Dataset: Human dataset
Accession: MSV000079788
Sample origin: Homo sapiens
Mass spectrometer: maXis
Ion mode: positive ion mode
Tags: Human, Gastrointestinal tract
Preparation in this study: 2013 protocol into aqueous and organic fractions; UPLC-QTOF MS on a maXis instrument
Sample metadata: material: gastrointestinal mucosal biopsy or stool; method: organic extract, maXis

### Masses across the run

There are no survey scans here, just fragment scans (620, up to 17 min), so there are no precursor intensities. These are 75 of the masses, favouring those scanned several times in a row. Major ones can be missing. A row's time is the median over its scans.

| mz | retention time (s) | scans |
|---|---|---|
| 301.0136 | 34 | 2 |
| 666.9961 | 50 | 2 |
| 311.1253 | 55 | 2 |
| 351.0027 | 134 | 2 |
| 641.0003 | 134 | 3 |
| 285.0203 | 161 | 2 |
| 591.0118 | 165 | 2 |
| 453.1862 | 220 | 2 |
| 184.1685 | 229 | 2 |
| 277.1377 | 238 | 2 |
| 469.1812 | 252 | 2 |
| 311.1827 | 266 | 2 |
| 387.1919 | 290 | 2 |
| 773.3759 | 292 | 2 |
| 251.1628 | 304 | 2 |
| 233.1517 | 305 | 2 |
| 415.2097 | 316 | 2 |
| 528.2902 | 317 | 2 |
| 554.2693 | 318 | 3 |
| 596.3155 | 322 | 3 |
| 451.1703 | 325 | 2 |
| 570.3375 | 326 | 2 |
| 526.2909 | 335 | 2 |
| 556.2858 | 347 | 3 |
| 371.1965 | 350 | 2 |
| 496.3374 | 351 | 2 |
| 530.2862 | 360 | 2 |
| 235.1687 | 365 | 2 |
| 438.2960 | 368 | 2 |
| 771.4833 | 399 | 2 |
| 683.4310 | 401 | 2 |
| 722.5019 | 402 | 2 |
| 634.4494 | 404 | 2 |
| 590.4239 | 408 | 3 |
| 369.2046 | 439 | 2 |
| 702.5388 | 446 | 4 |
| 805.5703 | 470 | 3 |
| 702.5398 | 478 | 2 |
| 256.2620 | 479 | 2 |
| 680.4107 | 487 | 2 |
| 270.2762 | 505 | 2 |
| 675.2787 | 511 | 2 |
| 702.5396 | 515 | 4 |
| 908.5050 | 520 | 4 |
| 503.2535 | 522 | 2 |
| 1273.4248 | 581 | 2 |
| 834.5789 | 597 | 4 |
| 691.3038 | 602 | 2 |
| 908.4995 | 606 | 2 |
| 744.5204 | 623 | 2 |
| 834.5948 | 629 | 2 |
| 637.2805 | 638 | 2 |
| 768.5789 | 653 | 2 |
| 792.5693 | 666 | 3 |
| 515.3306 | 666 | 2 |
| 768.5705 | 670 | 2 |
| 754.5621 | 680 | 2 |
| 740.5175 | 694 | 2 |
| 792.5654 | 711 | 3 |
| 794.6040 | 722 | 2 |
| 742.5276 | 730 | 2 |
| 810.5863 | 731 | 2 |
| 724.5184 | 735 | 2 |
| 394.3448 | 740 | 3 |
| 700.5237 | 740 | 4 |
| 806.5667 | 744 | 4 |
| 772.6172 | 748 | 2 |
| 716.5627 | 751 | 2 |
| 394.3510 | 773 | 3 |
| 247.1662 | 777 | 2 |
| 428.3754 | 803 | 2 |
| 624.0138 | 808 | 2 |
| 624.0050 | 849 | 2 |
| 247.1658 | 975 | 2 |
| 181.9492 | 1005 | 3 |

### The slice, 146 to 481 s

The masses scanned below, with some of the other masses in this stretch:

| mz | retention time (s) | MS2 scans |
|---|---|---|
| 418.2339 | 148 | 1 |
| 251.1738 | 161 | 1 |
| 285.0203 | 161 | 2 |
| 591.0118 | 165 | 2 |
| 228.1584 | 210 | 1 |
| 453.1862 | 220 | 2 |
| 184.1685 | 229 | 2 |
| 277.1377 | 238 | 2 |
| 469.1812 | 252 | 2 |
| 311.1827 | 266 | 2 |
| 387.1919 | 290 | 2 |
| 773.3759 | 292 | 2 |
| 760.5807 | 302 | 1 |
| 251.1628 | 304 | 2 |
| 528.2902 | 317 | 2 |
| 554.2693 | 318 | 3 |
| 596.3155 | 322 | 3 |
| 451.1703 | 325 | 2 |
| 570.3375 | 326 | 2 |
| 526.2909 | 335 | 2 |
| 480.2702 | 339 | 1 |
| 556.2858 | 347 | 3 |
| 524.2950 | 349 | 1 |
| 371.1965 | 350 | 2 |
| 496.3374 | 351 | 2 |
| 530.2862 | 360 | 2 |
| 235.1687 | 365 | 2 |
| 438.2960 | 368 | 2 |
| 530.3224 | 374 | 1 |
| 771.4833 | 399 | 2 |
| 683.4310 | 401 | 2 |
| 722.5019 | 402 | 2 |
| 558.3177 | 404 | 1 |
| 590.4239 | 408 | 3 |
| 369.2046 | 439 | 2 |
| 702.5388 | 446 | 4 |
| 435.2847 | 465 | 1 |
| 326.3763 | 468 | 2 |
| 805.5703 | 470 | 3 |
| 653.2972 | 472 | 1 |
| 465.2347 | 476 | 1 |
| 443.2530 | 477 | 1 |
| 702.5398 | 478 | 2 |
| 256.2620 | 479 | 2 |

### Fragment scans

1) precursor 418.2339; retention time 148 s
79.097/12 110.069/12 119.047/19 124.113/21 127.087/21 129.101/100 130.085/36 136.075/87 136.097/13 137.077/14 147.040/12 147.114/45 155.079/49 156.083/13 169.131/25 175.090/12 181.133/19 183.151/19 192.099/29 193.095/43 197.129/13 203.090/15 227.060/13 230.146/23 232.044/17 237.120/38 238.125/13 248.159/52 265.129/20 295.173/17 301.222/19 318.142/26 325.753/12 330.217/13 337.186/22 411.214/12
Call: Fragments with one fitting formula: 136.097 C5H14NO3+, 127.087 C6H11N2O+, 124.113 C8H14N+. Formula: undetermined. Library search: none.

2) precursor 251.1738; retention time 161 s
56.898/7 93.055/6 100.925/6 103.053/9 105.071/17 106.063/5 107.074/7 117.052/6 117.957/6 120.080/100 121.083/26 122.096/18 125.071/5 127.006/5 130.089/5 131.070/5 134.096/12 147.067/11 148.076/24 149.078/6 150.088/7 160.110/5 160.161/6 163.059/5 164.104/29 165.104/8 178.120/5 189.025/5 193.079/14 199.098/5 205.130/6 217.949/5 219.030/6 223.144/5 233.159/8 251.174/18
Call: [M+H]+ of C14H22N2O2, probably Lidocaine-N-Oxide, CC[N+]([O-])(CC)CC(=O)Nc1c(C)cccc1C. Estimated probability 0.82. Likely class: Carboxylic acids and derivatives.
Ranked candidates for C14H22N2O2 [M+H]+: Lidocaine-N-Oxide, CC[N+]([O-])(CC)CC(=O)Nc1c(C)cccc1C (82%); something else (18%)
Peak assignments: 103.053 C8H7+ (loss of C6H16N2O2); 120.080 C8H10N+ (piece *Nc1c(C)cccc1C); 122.096 C8H12N+ (piece *Nc1c(C)cccc1C); 125.071 C6H9N2O+ (loss of C8H14O); 134.096 C9H12N+ (loss of C5H11NO2); 148.076 C9H10NO+ (piece *C(=O)Nc1c(C)cccc1C); 160.110 C11H14N+ (loss of C3H9NO2); 223.144 C12H19N2O2+ (loss of C2H4); 251.174 C14H23N2O2+ (precursor)

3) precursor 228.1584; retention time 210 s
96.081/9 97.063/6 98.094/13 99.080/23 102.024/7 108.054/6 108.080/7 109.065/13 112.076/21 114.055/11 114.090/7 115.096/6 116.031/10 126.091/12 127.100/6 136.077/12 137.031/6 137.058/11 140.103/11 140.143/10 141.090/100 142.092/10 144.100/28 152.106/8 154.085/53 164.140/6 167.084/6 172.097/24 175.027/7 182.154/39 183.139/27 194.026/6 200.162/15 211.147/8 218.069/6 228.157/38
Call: Likely formula C12H21NO3 ([M+H]+, ion C12H22NO3+). Estimated probability 0.84.
Peak assignments: 96.081 C6H10N+ (loss of C6H12O3); 99.080 C6H11O+ (loss of C6H11NO2); 108.080 C7H10N+ (loss of C5H12O3); 109.065 C7H9O+ (loss of C5H13NO2); 112.076 C6H10NO+ (loss of C6H12O2); 114.055 C5H8NO2+ (loss of C7H14O); 114.090 C6H12NO+ (loss of C6H10O2); 126.091 C7H12NO+ (loss of C5H10O2); 140.143 C9H18N+ (loss of C3H4O3); 141.090 C8H13O2+ (loss of C4H9NO); 144.100 C7H14NO2+ (loss of C5H8O); 152.106 C9H14NO+ (loss of C3H8O2); 154.085 C8H12NO2+ (loss of C4H10O); 172.097 C8H14NO3+ (loss of C4H8); 182.154 C11H20NO+ (loss of CH2O2); 200.162 C11H22NO2+ (loss of CO); 228.157 C12H22NO3+ (precursor)

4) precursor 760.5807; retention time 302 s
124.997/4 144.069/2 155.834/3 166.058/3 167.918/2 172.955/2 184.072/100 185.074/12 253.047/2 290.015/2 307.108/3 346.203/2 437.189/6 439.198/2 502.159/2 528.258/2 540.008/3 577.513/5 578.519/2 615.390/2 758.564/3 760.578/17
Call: Lipid: PC 34:1 (C42H82NO8P, [M+H]+). Only the total of carbons and double bonds is known.

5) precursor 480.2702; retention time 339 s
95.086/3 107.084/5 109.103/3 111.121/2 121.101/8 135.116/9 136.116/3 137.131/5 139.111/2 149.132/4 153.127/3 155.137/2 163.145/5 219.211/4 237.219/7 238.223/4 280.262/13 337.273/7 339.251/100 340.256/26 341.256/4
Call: Lipid PE 17:1 (C22H42NO8P, [M+H]+); chains and positions are not fixed. Estimated probability 0.92.
Peak assignments: 107.084 C8H11+; 121.101 C9H13+; 135.116 C10H15+; 137.131 C10H17+; 149.132 C11H17+; 219.211 C16H27+; 237.219 C16H29O+; 280.262 C18H34NO+; 337.273 C21H37O3+ (loss of CH6NO5P); 339.251 C20H35O4+ (loss of C2H8NO4P)

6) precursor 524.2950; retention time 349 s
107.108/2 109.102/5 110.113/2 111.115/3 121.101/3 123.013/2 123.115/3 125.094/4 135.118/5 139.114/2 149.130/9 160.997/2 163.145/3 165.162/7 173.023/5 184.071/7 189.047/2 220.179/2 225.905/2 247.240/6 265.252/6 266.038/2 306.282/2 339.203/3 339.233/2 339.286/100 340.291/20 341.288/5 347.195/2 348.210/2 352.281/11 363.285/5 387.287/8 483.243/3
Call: The ion is C24H47NO9P+. Estimated probability 1.00. Likely class: Glycerophospholipids.
Peak assignments: 135.118 C10H15+; 165.162 C12H21+; 247.240 C18H31+; 265.252 C18H33O+; 339.286 C21H39O3+ (loss of C3H8NO6P)

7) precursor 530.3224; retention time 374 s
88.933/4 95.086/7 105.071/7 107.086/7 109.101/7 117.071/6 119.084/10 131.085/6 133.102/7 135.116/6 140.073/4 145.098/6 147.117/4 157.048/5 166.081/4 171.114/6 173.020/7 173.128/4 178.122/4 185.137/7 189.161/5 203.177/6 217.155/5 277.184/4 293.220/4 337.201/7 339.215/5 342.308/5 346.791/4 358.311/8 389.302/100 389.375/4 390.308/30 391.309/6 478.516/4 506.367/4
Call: Level 3: LPE 22:4 | C27H48NO7P | [M+H]+. Double-bond position and branching are not determined.
Peak assignments: 95.086 C7H11+; 105.071 C8H9+; 107.086 C8H11+; 109.101 C8H13+; 117.071 C9H9+; 119.084 C9H11+; 131.085 C10H11+; 133.102 C10H13+; 135.116 C10H15+; 147.117 C11H15+; 157.048 C7H9O4+; 173.020 C3H10O6P+; 178.122 C11H16NO+; 203.177 C15H23+; 358.311 C24H40NO+ (loss of C3H9O6P); 389.302 C25H41O3+ (loss of C2H8NO4P)

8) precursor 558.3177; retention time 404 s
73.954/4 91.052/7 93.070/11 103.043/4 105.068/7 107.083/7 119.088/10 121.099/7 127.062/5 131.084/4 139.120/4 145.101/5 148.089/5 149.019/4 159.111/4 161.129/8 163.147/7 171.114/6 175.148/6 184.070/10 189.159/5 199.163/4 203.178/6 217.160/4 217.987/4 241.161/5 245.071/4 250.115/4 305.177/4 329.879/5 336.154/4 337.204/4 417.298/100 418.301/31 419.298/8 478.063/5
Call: The ion is C28H49NO8P+. Estimated probability 0.92. Likely class: Glycerophospholipids.
Peak assignments: 93.070 C7H9+; 105.068 C8H9+; 131.084 C10H11+; 145.101 C11H13+; 163.147 C12H19+; 175.148 C13H19+; 203.178 C15H23+; 336.154 C14H27NO6P+; 417.298 C26H41O4+ (loss of C2H8NO4P)

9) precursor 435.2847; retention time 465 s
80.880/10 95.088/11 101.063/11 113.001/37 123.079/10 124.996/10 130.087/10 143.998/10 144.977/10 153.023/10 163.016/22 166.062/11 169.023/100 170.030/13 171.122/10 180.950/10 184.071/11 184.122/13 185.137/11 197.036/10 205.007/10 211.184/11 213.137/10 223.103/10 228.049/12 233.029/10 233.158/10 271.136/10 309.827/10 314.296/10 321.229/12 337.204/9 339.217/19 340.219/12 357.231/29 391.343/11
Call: Best ion formula, uncertain: C22H44O6P+. A better scan would help confirm this. Some main peaks are unassigned, so the spectrum may be mixed.

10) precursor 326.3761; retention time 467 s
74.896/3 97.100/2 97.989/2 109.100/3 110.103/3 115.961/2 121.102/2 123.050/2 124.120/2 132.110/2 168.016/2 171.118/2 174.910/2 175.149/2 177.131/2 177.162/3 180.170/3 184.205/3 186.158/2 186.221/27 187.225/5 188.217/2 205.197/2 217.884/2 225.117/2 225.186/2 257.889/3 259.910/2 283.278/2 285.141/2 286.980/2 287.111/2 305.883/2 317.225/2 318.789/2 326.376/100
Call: Tentatively Didecyl-dimethylammonium, CCCCCCCCCC[N+](C)(C)CCCCCCCCCC or a related isomer (C22H48N, [M]+). Estimated probability 0.58.
Peak assignments: 97.100 C7H13+; 184.205 C12H26N+ (loss of C10H22); 186.221 C12H28N+ (loss of C10H20); 326.376 C22H48N+ (precursor)

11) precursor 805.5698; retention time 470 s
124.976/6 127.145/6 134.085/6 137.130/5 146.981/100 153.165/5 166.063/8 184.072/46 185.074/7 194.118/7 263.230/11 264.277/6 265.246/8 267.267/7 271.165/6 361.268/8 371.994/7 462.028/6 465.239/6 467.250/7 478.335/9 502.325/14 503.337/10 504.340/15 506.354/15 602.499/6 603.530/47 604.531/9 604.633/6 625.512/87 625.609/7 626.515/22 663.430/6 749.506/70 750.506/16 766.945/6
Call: Best ion formula, uncertain: C43H83NO10P+. What was isolated is the M+1 isotope of that ion. Estimated probability 0.53.

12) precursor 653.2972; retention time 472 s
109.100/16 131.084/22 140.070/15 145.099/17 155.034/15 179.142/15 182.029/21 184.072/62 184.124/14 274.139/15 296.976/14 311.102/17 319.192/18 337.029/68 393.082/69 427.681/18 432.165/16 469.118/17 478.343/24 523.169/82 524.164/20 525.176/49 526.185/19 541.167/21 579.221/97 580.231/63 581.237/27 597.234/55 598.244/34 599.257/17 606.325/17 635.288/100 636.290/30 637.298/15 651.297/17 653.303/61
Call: Neutral losses: H2O to 635.288, C4H8 to 597.234. Formula: undetermined. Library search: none.

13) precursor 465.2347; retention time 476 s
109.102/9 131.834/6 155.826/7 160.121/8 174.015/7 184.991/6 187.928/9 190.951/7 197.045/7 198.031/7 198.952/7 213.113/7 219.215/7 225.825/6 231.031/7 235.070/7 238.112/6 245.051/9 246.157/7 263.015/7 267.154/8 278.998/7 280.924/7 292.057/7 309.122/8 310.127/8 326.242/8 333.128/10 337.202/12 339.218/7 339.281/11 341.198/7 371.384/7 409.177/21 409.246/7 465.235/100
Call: Best ion formula, uncertain: C25H34N2NaO5+. This ion alone may not settle the call.

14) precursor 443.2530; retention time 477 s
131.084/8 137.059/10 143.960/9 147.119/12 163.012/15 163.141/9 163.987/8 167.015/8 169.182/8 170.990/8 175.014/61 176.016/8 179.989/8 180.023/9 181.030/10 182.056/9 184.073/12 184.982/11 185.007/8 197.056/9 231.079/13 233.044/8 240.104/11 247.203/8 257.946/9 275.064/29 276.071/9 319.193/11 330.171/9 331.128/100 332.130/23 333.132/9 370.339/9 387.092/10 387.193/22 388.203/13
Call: Best ion formula, uncertain: C25H35N2O5+. Estimated probability 0.61.
Peak assignments: 131.084 C10H11+; 137.059 C8H9O2+; 197.056 C8H9N2O4+; 231.079 C17H11O+; 233.044 C12H9O5+; 247.203 C12H27N2O3+ (loss of C13H8O2); 275.064 C13H11N2O5+ (loss of C12H24); 330.171 C19H24NO4+ (loss of C6H11NO); 331.128 C17H19N2O5+ (loss of C8H16); 387.193 C21H27N2O5+ (loss of C4H8)

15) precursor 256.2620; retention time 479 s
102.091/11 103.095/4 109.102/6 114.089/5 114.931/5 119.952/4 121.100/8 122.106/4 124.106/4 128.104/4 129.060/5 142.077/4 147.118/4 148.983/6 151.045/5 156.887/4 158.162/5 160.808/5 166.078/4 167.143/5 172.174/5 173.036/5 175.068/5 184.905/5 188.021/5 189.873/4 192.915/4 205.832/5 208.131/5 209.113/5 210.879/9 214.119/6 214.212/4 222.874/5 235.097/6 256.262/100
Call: Best ion formula, uncertain: C16H34NO+. A better scan would help confirm this.

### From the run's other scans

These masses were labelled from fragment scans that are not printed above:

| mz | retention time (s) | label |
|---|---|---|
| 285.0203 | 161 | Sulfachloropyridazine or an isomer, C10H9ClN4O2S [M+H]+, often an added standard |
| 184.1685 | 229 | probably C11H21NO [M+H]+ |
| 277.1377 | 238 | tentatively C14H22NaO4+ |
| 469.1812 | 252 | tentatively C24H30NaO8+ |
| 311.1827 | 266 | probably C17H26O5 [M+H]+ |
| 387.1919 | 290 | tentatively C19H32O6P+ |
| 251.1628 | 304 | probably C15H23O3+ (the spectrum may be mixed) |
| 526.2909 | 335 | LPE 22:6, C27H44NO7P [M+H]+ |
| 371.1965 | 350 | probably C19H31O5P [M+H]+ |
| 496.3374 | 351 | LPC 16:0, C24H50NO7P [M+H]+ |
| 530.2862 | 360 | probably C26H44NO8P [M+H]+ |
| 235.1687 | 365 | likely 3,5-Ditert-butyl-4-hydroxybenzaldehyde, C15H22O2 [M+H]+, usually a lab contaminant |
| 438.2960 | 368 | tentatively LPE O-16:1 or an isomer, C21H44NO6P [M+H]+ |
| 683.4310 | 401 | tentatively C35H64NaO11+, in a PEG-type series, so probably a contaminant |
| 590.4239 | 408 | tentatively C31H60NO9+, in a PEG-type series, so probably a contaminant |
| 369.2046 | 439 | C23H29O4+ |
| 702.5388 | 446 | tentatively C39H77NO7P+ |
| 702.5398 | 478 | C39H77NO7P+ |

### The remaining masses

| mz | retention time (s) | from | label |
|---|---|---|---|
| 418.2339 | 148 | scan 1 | not assigned |
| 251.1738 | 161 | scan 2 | likely Lidocaine-N-Oxide, C14H22N2O2 [M+H]+ |
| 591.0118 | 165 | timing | probably [2M+Na]+ of the molecule that gives 285.0203 (Sulfachloropyridazine or an isomer), often an added standard |
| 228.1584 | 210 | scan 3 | probably C12H21NO3 [M+H]+ |
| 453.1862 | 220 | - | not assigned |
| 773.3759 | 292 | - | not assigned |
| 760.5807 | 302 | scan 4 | PC 34:1, C42H82NO8P [M+H]+ |
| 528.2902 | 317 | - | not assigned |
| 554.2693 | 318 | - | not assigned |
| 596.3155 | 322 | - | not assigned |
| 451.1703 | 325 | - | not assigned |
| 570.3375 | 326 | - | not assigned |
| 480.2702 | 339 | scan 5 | PE 17:1, C22H42NO8P [M+H]+ |
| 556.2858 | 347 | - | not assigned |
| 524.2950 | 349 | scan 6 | C24H47NO9P+ |
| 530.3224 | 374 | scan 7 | LPE 22:4, C27H48NO7P [M+H]+ |
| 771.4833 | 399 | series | likely an ethoxylated polymer, one of a series 44.026 Da apart in neutral mass |
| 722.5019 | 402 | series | likely an ethoxylated polymer, one of a series 44.026 Da apart in neutral mass |
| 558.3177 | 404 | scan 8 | C28H49NO8P+ |
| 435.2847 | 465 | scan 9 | tentatively C22H44O6P+ (the spectrum may be mixed) |
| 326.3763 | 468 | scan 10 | tentatively Didecyl-dimethylammonium or an isomer, C22H48N [M]+, usually a lab contaminant |
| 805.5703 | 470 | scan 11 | perhaps an isotope peak of C43H83NO10P+ |
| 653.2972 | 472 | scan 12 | not assigned |
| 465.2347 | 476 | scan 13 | tentatively C25H34N2NaO5+ |
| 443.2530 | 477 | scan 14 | tentatively C25H35N2O5+ |
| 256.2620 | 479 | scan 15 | tentatively C16H34NO+ |

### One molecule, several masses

- At 161 s, 2 masses probably come from one molecule, Sulfachloropyridazine or an isomer (C10H9ClN4O2S), often an added standard: 285.0203 [M+H]+ and 591.0118 [2M+Na]+.